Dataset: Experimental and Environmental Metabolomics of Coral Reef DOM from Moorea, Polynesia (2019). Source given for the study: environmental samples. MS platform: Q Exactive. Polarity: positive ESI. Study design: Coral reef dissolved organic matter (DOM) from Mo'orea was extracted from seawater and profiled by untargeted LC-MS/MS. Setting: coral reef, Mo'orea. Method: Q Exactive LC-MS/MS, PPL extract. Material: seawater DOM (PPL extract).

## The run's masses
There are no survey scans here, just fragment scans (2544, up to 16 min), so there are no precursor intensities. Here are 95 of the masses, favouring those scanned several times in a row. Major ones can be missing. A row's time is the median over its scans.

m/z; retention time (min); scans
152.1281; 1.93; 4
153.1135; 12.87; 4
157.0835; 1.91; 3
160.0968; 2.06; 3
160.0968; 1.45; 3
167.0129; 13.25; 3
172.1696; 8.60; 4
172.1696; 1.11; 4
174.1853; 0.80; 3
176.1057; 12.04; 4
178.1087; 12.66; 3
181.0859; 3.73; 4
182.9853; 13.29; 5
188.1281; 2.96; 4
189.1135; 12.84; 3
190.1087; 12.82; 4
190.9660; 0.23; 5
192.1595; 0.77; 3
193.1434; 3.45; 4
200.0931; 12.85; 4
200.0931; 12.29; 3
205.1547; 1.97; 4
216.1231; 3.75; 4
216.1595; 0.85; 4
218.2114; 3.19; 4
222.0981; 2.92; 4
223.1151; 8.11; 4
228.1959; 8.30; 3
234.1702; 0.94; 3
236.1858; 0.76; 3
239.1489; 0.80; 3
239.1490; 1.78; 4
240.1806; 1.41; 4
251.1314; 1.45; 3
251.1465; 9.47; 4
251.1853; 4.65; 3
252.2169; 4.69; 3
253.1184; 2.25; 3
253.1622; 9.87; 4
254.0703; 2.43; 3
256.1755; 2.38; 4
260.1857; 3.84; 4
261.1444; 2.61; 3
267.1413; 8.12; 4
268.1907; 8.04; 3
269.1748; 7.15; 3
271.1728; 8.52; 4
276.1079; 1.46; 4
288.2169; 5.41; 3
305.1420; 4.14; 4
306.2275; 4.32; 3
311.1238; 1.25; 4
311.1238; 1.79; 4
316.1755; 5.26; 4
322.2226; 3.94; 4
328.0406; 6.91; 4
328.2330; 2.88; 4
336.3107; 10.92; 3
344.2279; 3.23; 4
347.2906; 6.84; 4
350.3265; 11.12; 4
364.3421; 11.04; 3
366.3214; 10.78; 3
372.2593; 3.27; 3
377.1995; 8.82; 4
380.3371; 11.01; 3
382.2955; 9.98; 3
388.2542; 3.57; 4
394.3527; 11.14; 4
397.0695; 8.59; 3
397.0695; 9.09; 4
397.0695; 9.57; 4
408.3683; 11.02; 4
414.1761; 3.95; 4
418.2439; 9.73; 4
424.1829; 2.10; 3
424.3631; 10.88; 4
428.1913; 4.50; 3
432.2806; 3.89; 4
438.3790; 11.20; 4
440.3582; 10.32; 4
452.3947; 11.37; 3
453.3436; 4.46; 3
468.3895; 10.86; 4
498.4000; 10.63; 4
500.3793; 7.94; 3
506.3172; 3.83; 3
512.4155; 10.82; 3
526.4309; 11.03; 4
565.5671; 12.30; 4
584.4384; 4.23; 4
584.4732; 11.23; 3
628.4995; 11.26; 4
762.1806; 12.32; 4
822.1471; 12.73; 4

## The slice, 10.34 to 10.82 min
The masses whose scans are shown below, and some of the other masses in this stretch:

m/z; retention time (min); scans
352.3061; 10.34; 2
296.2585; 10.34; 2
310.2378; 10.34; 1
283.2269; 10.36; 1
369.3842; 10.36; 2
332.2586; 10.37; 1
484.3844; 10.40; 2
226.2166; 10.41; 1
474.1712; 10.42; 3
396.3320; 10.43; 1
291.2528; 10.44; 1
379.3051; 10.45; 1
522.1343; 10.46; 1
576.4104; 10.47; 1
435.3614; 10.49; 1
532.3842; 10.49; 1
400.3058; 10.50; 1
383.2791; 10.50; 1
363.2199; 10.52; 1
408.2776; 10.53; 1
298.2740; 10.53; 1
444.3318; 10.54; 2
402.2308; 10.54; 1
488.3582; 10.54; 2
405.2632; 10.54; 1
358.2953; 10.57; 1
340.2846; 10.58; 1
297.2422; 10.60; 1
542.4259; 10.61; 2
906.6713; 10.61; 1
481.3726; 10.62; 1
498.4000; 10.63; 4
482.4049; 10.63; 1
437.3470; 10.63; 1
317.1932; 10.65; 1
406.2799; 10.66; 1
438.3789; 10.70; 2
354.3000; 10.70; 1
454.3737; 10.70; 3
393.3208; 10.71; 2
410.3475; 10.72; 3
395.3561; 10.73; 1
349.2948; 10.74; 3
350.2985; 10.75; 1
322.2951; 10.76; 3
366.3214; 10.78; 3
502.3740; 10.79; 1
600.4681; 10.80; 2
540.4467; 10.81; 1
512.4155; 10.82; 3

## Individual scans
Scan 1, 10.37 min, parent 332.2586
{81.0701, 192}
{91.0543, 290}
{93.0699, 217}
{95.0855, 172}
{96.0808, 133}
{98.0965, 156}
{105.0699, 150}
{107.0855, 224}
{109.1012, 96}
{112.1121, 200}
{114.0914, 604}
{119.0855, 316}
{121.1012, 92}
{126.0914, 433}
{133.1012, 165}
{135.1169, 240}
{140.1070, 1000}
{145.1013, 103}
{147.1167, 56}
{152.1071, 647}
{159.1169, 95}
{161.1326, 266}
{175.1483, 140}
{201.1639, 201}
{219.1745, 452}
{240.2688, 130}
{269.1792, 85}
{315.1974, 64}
Ion C21H34NO2+, likely [M+H]+ of C21H33NO2; structure open. (p = 0.84).
Annotated peaks:
  m/z 81.0701 C6H9+
  m/z 91.0543 C7H7+
  m/z 93.0699 C7H9+
  m/z 95.0855 C7H11+
  m/z 96.0808 C6H10N+
  m/z 98.0965 C6H12N+
  m/z 105.0699 C8H9+
  m/z 107.0855 C8H11+
  m/z 109.1012 C8H13+
  m/z 112.1121 C7H14N+
  m/z 114.0914 C6H12NO+
  m/z 119.0855 C9H11+
  m/z 121.1012 C9H13+
  m/z 126.0914 C7H12NO+
  m/z 133.1012 C10H13+
  m/z 135.1169 C10H15+
  m/z 140.1070 C8H14NO+
  m/z 145.1013 C11H13+
  m/z 147.1167 C11H15+
  m/z 152.1071 C9H14NO+
  m/z 159.1169 C12H15+
  m/z 161.1326 C12H17+
  m/z 175.1483 C13H19+
  m/z 201.1639 C15H21+
  m/z 219.1745 C15H23O+

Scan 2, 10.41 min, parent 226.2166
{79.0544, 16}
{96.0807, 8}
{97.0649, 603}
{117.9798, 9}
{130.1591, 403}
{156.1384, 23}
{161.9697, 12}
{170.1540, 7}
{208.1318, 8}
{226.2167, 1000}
Composition C14H28NO+; not identified further. (p = 1.00).
Annotated peaks:
  m/z 97.0649 C6H9O+
  m/z 130.1591 C8H20N+ loss of C6H8O
  m/z 226.2167 C14H28NO+ precursor

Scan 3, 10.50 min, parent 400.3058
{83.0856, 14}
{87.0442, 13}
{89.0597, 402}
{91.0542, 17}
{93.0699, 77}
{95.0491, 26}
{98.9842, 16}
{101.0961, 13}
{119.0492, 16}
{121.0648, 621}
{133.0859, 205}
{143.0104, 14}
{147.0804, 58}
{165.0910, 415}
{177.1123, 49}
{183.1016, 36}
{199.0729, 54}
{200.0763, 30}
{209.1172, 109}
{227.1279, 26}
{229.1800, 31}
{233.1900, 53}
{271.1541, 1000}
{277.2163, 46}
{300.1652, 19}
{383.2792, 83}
[M+NH4]+ of C22H38O5, probably Triton X-45(n=4), CC(C)(C)CC(C)(C)c1ccc(OCCOCCOCCOCCO)cc1. (p = 0.79). Likely class: Benzene and substituted derivatives.
Annotated peaks:
  m/z 93.0699 C7H9+
  m/z 121.0648 C8H9O+
  m/z 147.0804 C10H11O+
  m/z 165.0910 C10H13O2+
  m/z 209.1172 C12H17O3+
  m/z 271.1541 C14H23O5+ (*c1ccc(OCCOCCOCCOCCO)cc1)
  m/z 383.2792 C22H39O5+ loss of NH3
Structure candidates for C22H38O5 [M+NH4]+, most likely first:
  Triton X-45(n=4), CC(C)(C)CC(C)(C)c1ccc(OCCOCCOCCOCCO)cc1: 79%
  not listed: 21%

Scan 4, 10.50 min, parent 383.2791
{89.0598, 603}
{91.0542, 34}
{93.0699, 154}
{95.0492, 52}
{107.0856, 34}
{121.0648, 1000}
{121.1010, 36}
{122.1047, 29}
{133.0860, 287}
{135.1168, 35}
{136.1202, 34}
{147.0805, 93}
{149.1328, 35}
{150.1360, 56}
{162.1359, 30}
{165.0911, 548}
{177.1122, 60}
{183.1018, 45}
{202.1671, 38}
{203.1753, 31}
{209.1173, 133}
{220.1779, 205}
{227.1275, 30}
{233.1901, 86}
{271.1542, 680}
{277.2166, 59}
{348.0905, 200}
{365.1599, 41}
Elutes with scan 3, and the two masses fit one molecule, C22H38O5, as [M+NH4]+ there and [M+H]+ here. The ion is then C22H39O5+.
Annotated peaks:
  m/z 93.0699 C7H9+
  m/z 95.0492 C6H7O+
  m/z 121.0648 C8H9O+
  m/z 147.0805 C10H11O+
  m/z 165.0911 C10H13O2+
  m/z 183.1018 C10H15O3+
  m/z 209.1173 C12H17O3+
  m/z 233.1901 C16H25O+
  m/z 271.1542 C14H23O5+
  m/z 277.2166 C18H29O2+

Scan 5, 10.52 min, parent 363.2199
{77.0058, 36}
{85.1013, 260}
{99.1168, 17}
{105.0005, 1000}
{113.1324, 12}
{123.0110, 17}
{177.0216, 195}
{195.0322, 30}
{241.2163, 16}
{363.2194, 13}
Ion C18H35O5S+, likely [M+H]+ of C18H34O5S; structure open. (p = 0.98). Likely class: Carboxylic acids and derivatives.
Annotated peaks:
  m/z 85.1013 C6H13+
  m/z 105.0005 C3H5O2S+
  m/z 177.0216 C6H9O4S+
  m/z 363.2194 C18H35O5S+ precursor
Structure candidates for C18H34O5S [M+H]+, most likely first:
  CCCCCCCCCCCCOC(=O)CCS(=O)CCC(=O)O (in silico): 12%
  not listed: 88%

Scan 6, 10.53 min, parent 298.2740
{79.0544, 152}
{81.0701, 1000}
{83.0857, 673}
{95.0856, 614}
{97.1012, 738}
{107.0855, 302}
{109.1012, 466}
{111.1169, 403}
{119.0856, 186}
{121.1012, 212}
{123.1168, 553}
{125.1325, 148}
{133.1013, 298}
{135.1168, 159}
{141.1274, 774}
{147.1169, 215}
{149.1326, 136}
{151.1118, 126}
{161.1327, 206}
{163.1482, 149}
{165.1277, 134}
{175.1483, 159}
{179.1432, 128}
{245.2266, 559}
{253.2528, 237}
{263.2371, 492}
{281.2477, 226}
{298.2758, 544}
Composition C18H36NO2+; not identified further. (p = 1.00).
Annotated peaks:
  m/z 79.0544 C6H7+
  m/z 81.0701 C6H9+
  m/z 83.0857 C6H11+
  m/z 95.0856 C7H11+
  m/z 97.1012 C7H13+
  m/z 107.0855 C8H11+
  m/z 109.1012 C8H13+
  m/z 111.1169 C8H15+
  m/z 119.0856 C9H11+
  m/z 121.1012 C9H13+
  m/z 123.1168 C9H15+
  m/z 125.1325 C9H17+
  m/z 133.1013 C10H13+
  m/z 135.1168 C10H15+
  m/z 141.1274 C9H17O+
  m/z 147.1169 C11H15+
  m/z 149.1326 C11H17+
  m/z 151.1118 C10H15O+
  m/z 161.1327 C12H17+
  m/z 163.1482 C12H19+
  m/z 245.2266 C18H29+ loss of 2 H2O + NH3
  m/z 253.2528 C17H33O+ loss of CH3NO
  m/z 263.2371 C18H31O+ loss of H2O + NH3
  m/z 281.2477 C18H33O2+ loss of NH3
  m/z 298.2758 C18H36NO2+ precursor

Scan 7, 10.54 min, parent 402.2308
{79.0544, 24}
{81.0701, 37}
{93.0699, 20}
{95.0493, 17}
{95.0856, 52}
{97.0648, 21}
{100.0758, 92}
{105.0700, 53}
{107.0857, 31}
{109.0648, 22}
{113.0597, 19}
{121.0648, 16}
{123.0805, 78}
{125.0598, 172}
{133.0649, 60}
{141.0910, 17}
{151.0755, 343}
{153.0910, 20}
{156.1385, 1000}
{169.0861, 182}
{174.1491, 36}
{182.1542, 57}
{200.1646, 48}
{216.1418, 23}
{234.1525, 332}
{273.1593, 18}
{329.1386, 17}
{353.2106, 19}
Formula only (level 4): ion C20H36NO5S+; adduct uncertain.
Annotated peaks:
  m/z 95.0856 C7H11+
  m/z 100.0758 C5H10NO+
  m/z 105.0700 C8H9+
  m/z 123.0805 C8H11O+
  m/z 125.0598 C7H9O2+
  m/z 133.0649 C9H9O+
  m/z 151.0755 C9H11O2+
  m/z 156.1385 C9H18NO+
  m/z 169.0861 C9H13O3+
  m/z 182.1542 C11H20NO+
  m/z 200.1646 C11H22NO2+
  m/z 234.1525 C11H24NO2S+

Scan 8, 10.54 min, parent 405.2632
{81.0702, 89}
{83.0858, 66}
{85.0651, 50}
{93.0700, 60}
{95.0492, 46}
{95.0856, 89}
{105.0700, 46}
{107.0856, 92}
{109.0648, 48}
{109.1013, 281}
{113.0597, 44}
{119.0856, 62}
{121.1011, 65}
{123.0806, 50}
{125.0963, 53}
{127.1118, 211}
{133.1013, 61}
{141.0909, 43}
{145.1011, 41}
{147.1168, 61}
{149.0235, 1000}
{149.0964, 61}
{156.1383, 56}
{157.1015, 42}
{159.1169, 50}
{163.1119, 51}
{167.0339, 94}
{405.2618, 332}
Ion C24H37O5+, likely [M+H]+ of C24H36O5; structure open. (p = 0.92). Likely class: Benzene and substituted derivatives.
Annotated peaks:
  m/z 81.0702 C6H9+
  m/z 83.0858 C6H11+
  m/z 85.0651 C5H9O+
  m/z 93.0700 C7H9+
  m/z 95.0492 C6H7O+
  m/z 95.0856 C7H11+
  m/z 105.0700 C8H9+
  m/z 107.0856 C8H11+
  m/z 109.0648 C7H9O+
  m/z 109.1013 C8H13+
  m/z 113.0597 C6H9O2+
  m/z 119.0856 C9H11+
  m/z 121.1011 C9H13+
  m/z 123.0806 C8H11O+
  m/z 125.0963 C8H13O+
  m/z 127.1118 C8H15O+
  m/z 133.1013 C10H13+
  m/z 141.0909 C8H13O2+
  m/z 145.1011 C11H13+
  m/z 147.1168 C11H15+
  m/z 149.0235 C8H5O3+
  m/z 149.0964 C10H13O+
  m/z 157.1015 C12H13+
  m/z 159.1169 C12H15+
  m/z 163.1119 C11H15O+
  m/z 167.0339 C8H7O4+
  m/z 405.2618 C24H37O5+ precursor
Structure candidates for C24H36O5 [M+H]+, most likely first:
  2-O-octanoyl 1-O-octyl benzene-1,2-dicarboxylate, CCCCCCCCOC(=O)c1ccccc1C(=O)OC(=O)CCCCCCC: 7%
  CCCCC(CC)COC(=O)c1ccccc1C(=O)OCC(CC)CCC(C)=O (in silico): 5%
  CCCCCCCCOC(=O)c1ccccc1C(=O)OCCCCCCCC=O (in silico): 3%
  not listed: 85%

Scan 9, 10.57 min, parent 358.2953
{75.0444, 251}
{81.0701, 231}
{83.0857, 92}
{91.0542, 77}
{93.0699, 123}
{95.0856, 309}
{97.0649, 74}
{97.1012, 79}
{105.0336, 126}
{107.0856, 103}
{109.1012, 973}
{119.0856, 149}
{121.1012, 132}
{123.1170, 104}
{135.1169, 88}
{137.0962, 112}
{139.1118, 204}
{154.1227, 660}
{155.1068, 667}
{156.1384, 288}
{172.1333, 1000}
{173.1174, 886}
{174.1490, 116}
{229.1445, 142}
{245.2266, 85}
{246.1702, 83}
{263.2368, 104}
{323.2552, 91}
Composition C20H40NO4+; not identified further. (p = 0.93).
Annotated peaks:
  m/z 75.0444 C3H7O2+
  m/z 81.0701 C6H9+
  m/z 83.0857 C6H11+
  m/z 91.0542 C7H7+
  m/z 93.0699 C7H9+
  m/z 95.0856 C7H11+
  m/z 97.0649 C6H9O+
  m/z 97.1012 C7H13+
  m/z 105.0336 C7H5O+
  m/z 107.0856 C8H11+
  m/z 109.1012 C8H13+
  m/z 119.0856 C9H11+
  m/z 121.1012 C9H13+
  m/z 123.1170 C9H15+
  m/z 135.1169 C10H15+
  m/z 137.0962 C9H13O+
  m/z 139.1118 C9H15O+
  m/z 154.1227 C9H16NO+
  m/z 155.1068 C9H15O2+
  m/z 156.1384 C9H18NO+
  m/z 172.1333 C9H18NO2+
  m/z 173.1174 C9H17O3+
  m/z 174.1490 C9H20NO2+
  m/z 229.1445 C12H21O4+
  m/z 245.2266 C18H29+
  m/z 246.1702 C12H24NO4+
  m/z 263.2368 C18H31O+

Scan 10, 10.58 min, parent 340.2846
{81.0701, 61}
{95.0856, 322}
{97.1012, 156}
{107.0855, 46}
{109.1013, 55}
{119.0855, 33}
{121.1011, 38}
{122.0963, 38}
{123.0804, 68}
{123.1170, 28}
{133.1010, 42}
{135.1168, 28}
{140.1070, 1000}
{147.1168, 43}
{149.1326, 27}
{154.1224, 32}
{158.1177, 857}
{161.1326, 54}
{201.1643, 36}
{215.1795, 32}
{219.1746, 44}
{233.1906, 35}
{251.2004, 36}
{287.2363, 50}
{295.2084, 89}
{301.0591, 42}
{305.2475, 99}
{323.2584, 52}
Composition C20H38NO3+; not identified further. (p = 1.00).
Annotated peaks:
  m/z 81.0701 C6H9+
  m/z 95.0856 C7H11+
  m/z 97.1012 C7H13+
  m/z 107.0855 C8H11+
  m/z 109.1013 C8H13+
  m/z 123.0804 C8H11O+
  m/z 133.1010 C10H13+
  m/z 140.1070 C8H14NO+
  m/z 147.1168 C11H15+
  m/z 158.1177 C8H16NO2+
  m/z 161.1326 C12H17+
  m/z 287.2363 C20H31O+ loss of 2 H2O + NH3
  m/z 305.2475 C20H33O2+ loss of H2O + NH3
  m/z 323.2584 C20H35O3+ loss of NH3

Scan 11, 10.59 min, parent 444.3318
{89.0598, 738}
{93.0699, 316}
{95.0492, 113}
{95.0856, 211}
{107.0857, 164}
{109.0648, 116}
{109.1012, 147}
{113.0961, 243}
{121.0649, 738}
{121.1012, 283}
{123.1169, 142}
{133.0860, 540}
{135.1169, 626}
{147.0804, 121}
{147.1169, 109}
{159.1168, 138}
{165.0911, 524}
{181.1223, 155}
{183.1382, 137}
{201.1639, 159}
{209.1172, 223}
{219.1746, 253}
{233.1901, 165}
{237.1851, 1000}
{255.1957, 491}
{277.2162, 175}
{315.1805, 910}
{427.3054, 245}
Ion C24H46NO6+, likely [M+NH4]+ of C24H42O6; structure open. (p = 0.86).
Annotated peaks:
  m/z 93.0699 C7H9+
  m/z 95.0492 C6H7O+
  m/z 95.0856 C7H11+
  m/z 107.0857 C8H11+
  m/z 109.0648 C7H9O+
  m/z 109.1012 C8H13+
  m/z 113.0961 C7H13O+
  m/z 121.0649 C8H9O+
  m/z 121.1012 C9H13+
  m/z 123.1169 C9H15+
  m/z 135.1169 C10H15+
  m/z 147.0804 C10H11O+
  m/z 147.1169 C11H15+
  m/z 159.1168 C12H15+
  m/z 165.0911 C10H13O2+
  m/z 181.1223 C11H17O2+
  m/z 183.1382 C11H19O2+
  m/z 201.1639 C15H21+
  m/z 209.1172 C12H17O3+
  m/z 219.1746 C15H23O+
  m/z 233.1901 C16H25O+
  m/z 237.1851 C15H25O2+
  m/z 255.1957 C15H27O3+
  m/z 315.1805 C16H27O6+
  m/z 427.3054 C24H43O6+ loss of NH3

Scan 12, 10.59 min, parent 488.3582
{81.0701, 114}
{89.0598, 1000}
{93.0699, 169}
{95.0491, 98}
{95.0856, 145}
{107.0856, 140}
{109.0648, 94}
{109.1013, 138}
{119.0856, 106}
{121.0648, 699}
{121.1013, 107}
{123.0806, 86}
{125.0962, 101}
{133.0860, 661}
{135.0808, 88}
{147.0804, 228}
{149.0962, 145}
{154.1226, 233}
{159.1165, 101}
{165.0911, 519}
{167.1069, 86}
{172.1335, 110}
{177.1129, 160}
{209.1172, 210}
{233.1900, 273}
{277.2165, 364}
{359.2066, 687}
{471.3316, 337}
Composition C26H50NO7+; not identified further. (p = 1.00). Likely class: Benzene and substituted derivatives.
Annotated peaks:
  m/z 81.0701 C6H9+
  m/z 93.0699 C7H9+
  m/z 95.0491 C6H7O+
  m/z 95.0856 C7H11+
  m/z 107.0856 C8H11+
  m/z 109.0648 C7H9O+
  m/z 109.1013 C8H13+
  m/z 119.0856 C9H11+
  m/z 121.0648 C8H9O+
  m/z 121.1013 C9H13+
  m/z 123.0806 C8H11O+
  m/z 125.0962 C8H13O+
  m/z 135.0808 C9H11O+
  m/z 147.0804 C10H11O+
  m/z 149.0962 C10H13O+
  m/z 154.1226 C9H16NO+
  m/z 159.1165 C12H15+
  m/z 165.0911 C10H13O2+
  m/z 167.1069 C10H15O2+
  m/z 172.1335 C9H18NO2+
  m/z 209.1172 C12H17O3+
  m/z 233.1900 C16H25O+
  m/z 359.2066 C18H31O7+
  m/z 471.3316 C26H47O7+ loss of NH3

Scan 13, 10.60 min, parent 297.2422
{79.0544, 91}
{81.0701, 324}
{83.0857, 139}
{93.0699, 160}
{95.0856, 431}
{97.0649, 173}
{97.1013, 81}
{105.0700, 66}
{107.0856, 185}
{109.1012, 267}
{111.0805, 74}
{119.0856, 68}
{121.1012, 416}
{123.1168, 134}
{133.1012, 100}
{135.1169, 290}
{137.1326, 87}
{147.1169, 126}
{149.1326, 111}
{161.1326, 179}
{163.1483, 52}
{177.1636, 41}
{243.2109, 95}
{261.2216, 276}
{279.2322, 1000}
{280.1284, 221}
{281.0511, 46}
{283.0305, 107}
Composition C18H33O3+; not identified further. (p = 1.00).
Annotated peaks:
  m/z 79.0544 C6H7+
  m/z 81.0701 C6H9+
  m/z 83.0857 C6H11+
  m/z 93.0699 C7H9+
  m/z 95.0856 C7H11+
  m/z 97.0649 C6H9O+
  m/z 97.1013 C7H13+
  m/z 105.0700 C8H9+
  m/z 107.0856 C8H11+
  m/z 109.1012 C8H13+
  m/z 111.0805 C7H11O+
  m/z 119.0856 C9H11+
  m/z 121.1012 C9H13+
  m/z 123.1168 C9H15+
  m/z 133.1012 C10H13+
  m/z 135.1169 C10H15+
  m/z 137.1326 C10H17+
  m/z 147.1169 C11H15+
  m/z 149.1326 C11H17+
  m/z 161.1326 C12H17+
  m/z 163.1483 C12H19+
  m/z 177.1636 C13H21+
  m/z 243.2109 C18H27+ loss of 3 H2O
  m/z 261.2216 C18H29O+ loss of 2 H2O
  m/z 279.2322 C18H31O2+ loss of H2O

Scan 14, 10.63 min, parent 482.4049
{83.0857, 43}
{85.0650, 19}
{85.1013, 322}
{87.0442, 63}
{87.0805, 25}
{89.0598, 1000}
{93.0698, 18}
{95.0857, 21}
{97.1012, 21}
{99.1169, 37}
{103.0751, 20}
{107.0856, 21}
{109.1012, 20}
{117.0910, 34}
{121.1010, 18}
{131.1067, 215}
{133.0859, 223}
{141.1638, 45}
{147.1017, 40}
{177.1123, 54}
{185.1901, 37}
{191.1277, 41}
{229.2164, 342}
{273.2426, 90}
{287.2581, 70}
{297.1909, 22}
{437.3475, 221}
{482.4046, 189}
Ion C25H56NO7+, likely [M+NH4]+ of C25H52O7; structure open. (p = 0.94). Likely class: Organooxygen compounds.
Annotated peaks:
  m/z 83.0857 C6H11+
  m/z 85.1013 C6H13+
  m/z 87.0442 C4H7O2+
  m/z 131.1067 C7H15O2+
  m/z 141.1638 C10H21+
  m/z 191.1277 C9H19O4+
  m/z 229.2164 C14H29O2+
  m/z 437.3475 C23H49O7+ loss of C2H7N
  m/z 482.4046 C25H56NO7+ precursor

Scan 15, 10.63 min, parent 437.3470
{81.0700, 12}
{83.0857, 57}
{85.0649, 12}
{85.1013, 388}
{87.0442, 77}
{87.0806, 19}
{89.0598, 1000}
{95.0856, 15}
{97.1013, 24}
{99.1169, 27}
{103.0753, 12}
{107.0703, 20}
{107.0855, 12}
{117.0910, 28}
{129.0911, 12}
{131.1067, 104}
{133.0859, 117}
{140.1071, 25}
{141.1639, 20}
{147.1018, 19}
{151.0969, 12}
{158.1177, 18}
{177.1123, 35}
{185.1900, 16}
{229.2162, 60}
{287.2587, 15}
Composition C23H49O7+; not identified further. (p = 1.00). Likely class: Organooxygen compounds.
Annotated peaks:
  m/z 83.0857 C6H11+
  m/z 85.1013 C6H13+
  m/z 87.0442 C4H7O2+
  m/z 89.0598 C4H9O2+
  m/z 131.1067 C7H15O2+
  m/z 133.0859 C6H13O3+
  m/z 229.2162 C14H29O2+

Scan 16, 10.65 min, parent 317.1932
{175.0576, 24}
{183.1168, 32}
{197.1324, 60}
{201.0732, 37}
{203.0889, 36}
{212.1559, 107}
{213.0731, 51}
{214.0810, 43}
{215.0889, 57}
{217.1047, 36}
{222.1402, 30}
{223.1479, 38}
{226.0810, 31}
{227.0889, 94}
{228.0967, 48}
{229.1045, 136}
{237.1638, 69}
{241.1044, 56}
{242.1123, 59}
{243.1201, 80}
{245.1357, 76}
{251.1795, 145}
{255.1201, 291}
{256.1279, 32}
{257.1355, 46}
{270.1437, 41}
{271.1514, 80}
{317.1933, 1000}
Precursor loses C2H6O to 271.1514. Tentative formulas, best first: C20H29OS+ 0.87. Assuming C20H29OS+: assigned ions: 271.1514 C18H23S+, 257.1355 C17H21S+, 255.1201 C17H19S+, 251.1795 C19H23+, 245.1357 C16H21S+, 243.1201 C16H19S+, 237.1638 C18H21+, 229.1045 C15H17S+, 223.1479 C17H19+, 217.1047 C14H17S+, 215.0889 C14H15S+, 203.0889 C13H15S+, 201.0732 C13H13S+, 197.1324 C15H17+, 183.1168 C14H15+, 175.0576 C11H11S+.

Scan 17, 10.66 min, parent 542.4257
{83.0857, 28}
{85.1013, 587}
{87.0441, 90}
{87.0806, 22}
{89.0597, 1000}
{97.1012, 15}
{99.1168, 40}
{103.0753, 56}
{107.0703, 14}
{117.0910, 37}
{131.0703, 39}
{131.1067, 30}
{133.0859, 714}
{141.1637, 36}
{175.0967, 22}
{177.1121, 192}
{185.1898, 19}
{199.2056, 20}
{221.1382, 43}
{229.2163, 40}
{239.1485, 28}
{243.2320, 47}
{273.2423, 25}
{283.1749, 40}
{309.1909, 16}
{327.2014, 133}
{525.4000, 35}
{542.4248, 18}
Tentatively CCCCCCCCCCCOCCOCCOCCOCCOCCOCCOCCOCCO or a related isomer (C27H56O9, [M+NH4]+). (p = 0.50). Likely class: Organooxygen compounds.
Annotated peaks:
  m/z 85.1013 C6H13+
  m/z 87.0441 C4H7O2+
  m/z 89.0597 C4H9O2+
  m/z 103.0753 C5H11O2+
  m/z 133.0859 C6H13O3+
  m/z 177.1121 C8H17O4+
  m/z 221.1382 C10H21O5+
  m/z 229.2163 C14H29O2+
  m/z 243.2320 C15H31O2+
  m/z 327.2014 C14H31O8+
  m/z 542.4248 C27H60NO9+ precursor

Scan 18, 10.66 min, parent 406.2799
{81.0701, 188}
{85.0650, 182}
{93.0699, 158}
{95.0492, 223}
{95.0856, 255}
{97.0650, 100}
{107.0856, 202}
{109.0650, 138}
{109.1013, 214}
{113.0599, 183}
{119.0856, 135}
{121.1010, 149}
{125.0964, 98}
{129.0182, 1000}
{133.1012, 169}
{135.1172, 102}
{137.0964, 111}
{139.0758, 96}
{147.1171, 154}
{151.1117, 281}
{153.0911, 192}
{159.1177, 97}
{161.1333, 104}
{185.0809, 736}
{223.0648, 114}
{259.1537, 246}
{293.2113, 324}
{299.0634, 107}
Ion C20H40NO7+, likely [M+NH4]+ of C20H36O7; structure open. This scan alone may not settle the call. (p = 0.80).
Annotated peaks:
  m/z 81.0701 C6H9+
  m/z 85.0650 C5H9O+
  m/z 93.0699 C7H9+
  m/z 95.0492 C6H7O+
  m/z 95.0856 C7H11+
  m/z 97.0650 C6H9O+
  m/z 107.0856 C8H11+
  m/z 109.0650 C7H9O+
  m/z 109.1013 C8H13+
  m/z 113.0599 C6H9O2+
  m/z 119.0856 C9H11+
  m/z 121.1010 C9H13+
  m/z 125.0964 C8H13O+
  m/z 129.0182 C5H5O4+
  m/z 133.1012 C10H13+
  m/z 135.1172 C10H15+
  m/z 137.0964 C9H13O+
  m/z 139.0758 C8H11O2+
  m/z 147.1171 C11H15+
  m/z 151.1117 C10H15O+
  m/z 153.0911 C9H13O2+
  m/z 159.1177 C12H15+
  m/z 161.1333 C12H17+
  m/z 185.0809 C9H13O4+
  m/z 259.1537 C13H23O5+
  m/z 293.2113 C18H29O3+

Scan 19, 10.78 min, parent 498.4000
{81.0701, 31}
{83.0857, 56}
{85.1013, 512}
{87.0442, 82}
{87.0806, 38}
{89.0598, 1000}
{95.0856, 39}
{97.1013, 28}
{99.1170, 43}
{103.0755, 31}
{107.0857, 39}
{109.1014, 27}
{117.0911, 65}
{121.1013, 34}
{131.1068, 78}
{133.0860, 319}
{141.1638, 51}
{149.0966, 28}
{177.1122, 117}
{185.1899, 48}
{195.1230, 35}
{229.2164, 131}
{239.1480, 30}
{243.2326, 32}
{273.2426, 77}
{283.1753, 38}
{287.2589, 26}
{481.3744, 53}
Tentatively CCCCCCCCCCCOCCOCCOCCOCCOCCOCCOCCO or a related isomer (C25H52O8, [M+NH4]+). (p = 0.50). Likely class: Organooxygen compounds.
Annotated peaks:
  m/z 83.0857 C6H11+
  m/z 85.1013 C6H13+
  m/z 87.0442 C4H7O2+
  m/z 89.0598 C4H9O2+
  m/z 99.1170 C7H15+
  m/z 117.0911 C6H13O2+
  m/z 131.1068 C7H15O2+
  m/z 133.0860 C6H13O3+
  m/z 141.1638 C10H21+
  m/z 177.1122 C8H17O4+
  m/z 185.1899 C12H25O+
  m/z 229.2164 C14H29O2+
  m/z 273.2426 C16H33O3+
  m/z 481.3744 C25H53O8+ loss of NH3

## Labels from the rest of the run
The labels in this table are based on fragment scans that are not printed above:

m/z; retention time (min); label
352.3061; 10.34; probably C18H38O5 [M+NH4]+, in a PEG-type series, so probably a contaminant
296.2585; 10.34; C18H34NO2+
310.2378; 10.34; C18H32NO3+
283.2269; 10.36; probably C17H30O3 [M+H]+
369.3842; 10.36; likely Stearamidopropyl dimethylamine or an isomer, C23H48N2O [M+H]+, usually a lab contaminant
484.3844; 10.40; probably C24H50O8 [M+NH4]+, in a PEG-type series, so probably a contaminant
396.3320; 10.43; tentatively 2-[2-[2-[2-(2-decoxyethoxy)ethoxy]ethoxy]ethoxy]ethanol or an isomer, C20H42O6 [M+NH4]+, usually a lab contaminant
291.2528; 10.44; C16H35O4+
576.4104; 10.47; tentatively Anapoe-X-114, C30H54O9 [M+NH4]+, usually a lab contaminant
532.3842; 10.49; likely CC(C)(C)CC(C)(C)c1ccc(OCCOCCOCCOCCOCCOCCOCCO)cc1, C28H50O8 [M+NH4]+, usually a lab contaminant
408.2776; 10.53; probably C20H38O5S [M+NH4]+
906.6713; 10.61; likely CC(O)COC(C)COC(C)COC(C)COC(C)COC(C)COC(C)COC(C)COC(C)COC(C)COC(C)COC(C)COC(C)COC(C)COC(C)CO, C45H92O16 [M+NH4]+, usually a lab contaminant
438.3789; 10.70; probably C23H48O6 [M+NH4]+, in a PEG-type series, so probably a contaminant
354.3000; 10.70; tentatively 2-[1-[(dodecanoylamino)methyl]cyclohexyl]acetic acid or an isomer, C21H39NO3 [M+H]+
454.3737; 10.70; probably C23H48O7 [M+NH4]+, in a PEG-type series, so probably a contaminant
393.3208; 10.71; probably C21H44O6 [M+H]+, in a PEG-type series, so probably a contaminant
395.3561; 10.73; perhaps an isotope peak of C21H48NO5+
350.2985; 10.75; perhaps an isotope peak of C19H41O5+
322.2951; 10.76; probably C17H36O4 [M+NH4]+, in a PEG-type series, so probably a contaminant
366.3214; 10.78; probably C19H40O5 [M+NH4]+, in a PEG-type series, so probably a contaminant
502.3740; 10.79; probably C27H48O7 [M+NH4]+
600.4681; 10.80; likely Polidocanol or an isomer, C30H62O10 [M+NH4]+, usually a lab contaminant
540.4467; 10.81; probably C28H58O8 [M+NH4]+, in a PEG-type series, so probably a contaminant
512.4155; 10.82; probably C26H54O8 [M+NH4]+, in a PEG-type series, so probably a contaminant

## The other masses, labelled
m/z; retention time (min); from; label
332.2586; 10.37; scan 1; probably C21H33NO2 [M+H]+
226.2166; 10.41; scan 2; C14H28NO+
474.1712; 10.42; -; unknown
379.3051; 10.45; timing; probably [M+H]+ of the molecule that gives 396.3320 (C20H42O6), usually a lab contaminant
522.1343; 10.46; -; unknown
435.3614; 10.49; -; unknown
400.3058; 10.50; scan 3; likely Triton X-45(n=4), C22H38O5 [M+NH4]+, usually a lab contaminant
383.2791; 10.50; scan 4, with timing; probably [M+H]+ of the molecule that gives 400.3058 (likely Triton X-45(n=4)), usually a lab contaminant
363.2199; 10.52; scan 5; probably C18H34O5S [M+H]+
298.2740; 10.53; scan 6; C18H36NO2+
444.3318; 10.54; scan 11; probably C24H42O6 [M+NH4]+, in a PEG-type series, so probably a contaminant
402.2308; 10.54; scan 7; C20H36NO5S+
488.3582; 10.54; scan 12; C26H50NO7+, in a PEG-type series, so probably a contaminant
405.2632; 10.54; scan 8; probably C24H36O5 [M+H]+
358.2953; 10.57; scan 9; C20H40NO4+
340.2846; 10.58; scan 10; C20H38NO3+
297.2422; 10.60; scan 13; C18H33O3+
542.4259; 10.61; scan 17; tentatively CCCCCCCCCCCOCCOCCOCCOCCOCCOCCOCCOCCO or an isomer, C27H56O9 [M+NH4]+, usually a lab contaminant
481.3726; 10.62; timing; probably [M+H]+ of the molecule that gives 498.4000 (tentatively CCCCCCCCCCCOCCOCCOCCOCCOCCOCCOCCO or an isomer), usually a lab contaminant
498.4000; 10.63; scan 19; tentatively CCCCCCCCCCCOCCOCCOCCOCCOCCOCCOCCO or an isomer, C25H52O8 [M+NH4]+, usually a lab contaminant
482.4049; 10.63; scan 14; probably C25H52O7 [M+NH4]+, in a PEG-type series, so probably a contaminant
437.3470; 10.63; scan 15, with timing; probably [M+H]+ of the molecule that gives 454.3737 (C23H48O7), in a PEG-type series, so probably a contaminant
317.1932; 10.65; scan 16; unknown
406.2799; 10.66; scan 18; probably C20H36O7 [M+NH4]+
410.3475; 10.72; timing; probably [M+NH4]+ of the molecule that gives 393.3208 (C21H44O6), in a PEG-type series, so probably a contaminant
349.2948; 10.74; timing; probably [M+H]+ of the molecule that gives 366.3214 (C19H40O5), in a PEG-type series, so probably a contaminant

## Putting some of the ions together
- At 10.43 min, 2 masses probably come from one molecule, tentatively 2-[2-[2-[2-(2-decoxyethoxy)ethoxy]ethoxy]ethoxy]ethanol or an isomer (C20H42O6), usually a lab contaminant: 396.3320 [M+NH4]+ and 379.3051 [M+H]+.
- At 10.50 min, 2 masses probably come from one molecule, likely Triton X-45(n=4) (C22H38O5), usually a lab contaminant: 400.3058 [M+NH4]+ and 383.2791 [M+H]+.
- At 10.63 min, 2 masses probably come from one molecule, tentatively CCCCCCCCCCCOCCOCCOCCOCCOCCOCCOCCO or an isomer (C25H52O8), usually a lab contaminant: 498.4000 [M+NH4]+ and 481.3726 [M+H]+.
- At 10.70 min, 2 masses probably come from one molecule, C23H48O7, in a PEG-type series, so probably a contaminant: 454.3737 [M+NH4]+ and 437.3470 [M+H]+.
- At 10.71 min, 2 masses probably come from one molecule, C21H44O6, in a PEG-type series, so probably a contaminant: 393.3208 [M+H]+ and 410.3475 [M+NH4]+.
- At 10.78 min, 2 masses probably come from one molecule, C19H40O5, in a PEG-type series, so probably a contaminant: 366.3214 [M+NH4]+ and 349.2948 [M+H]+.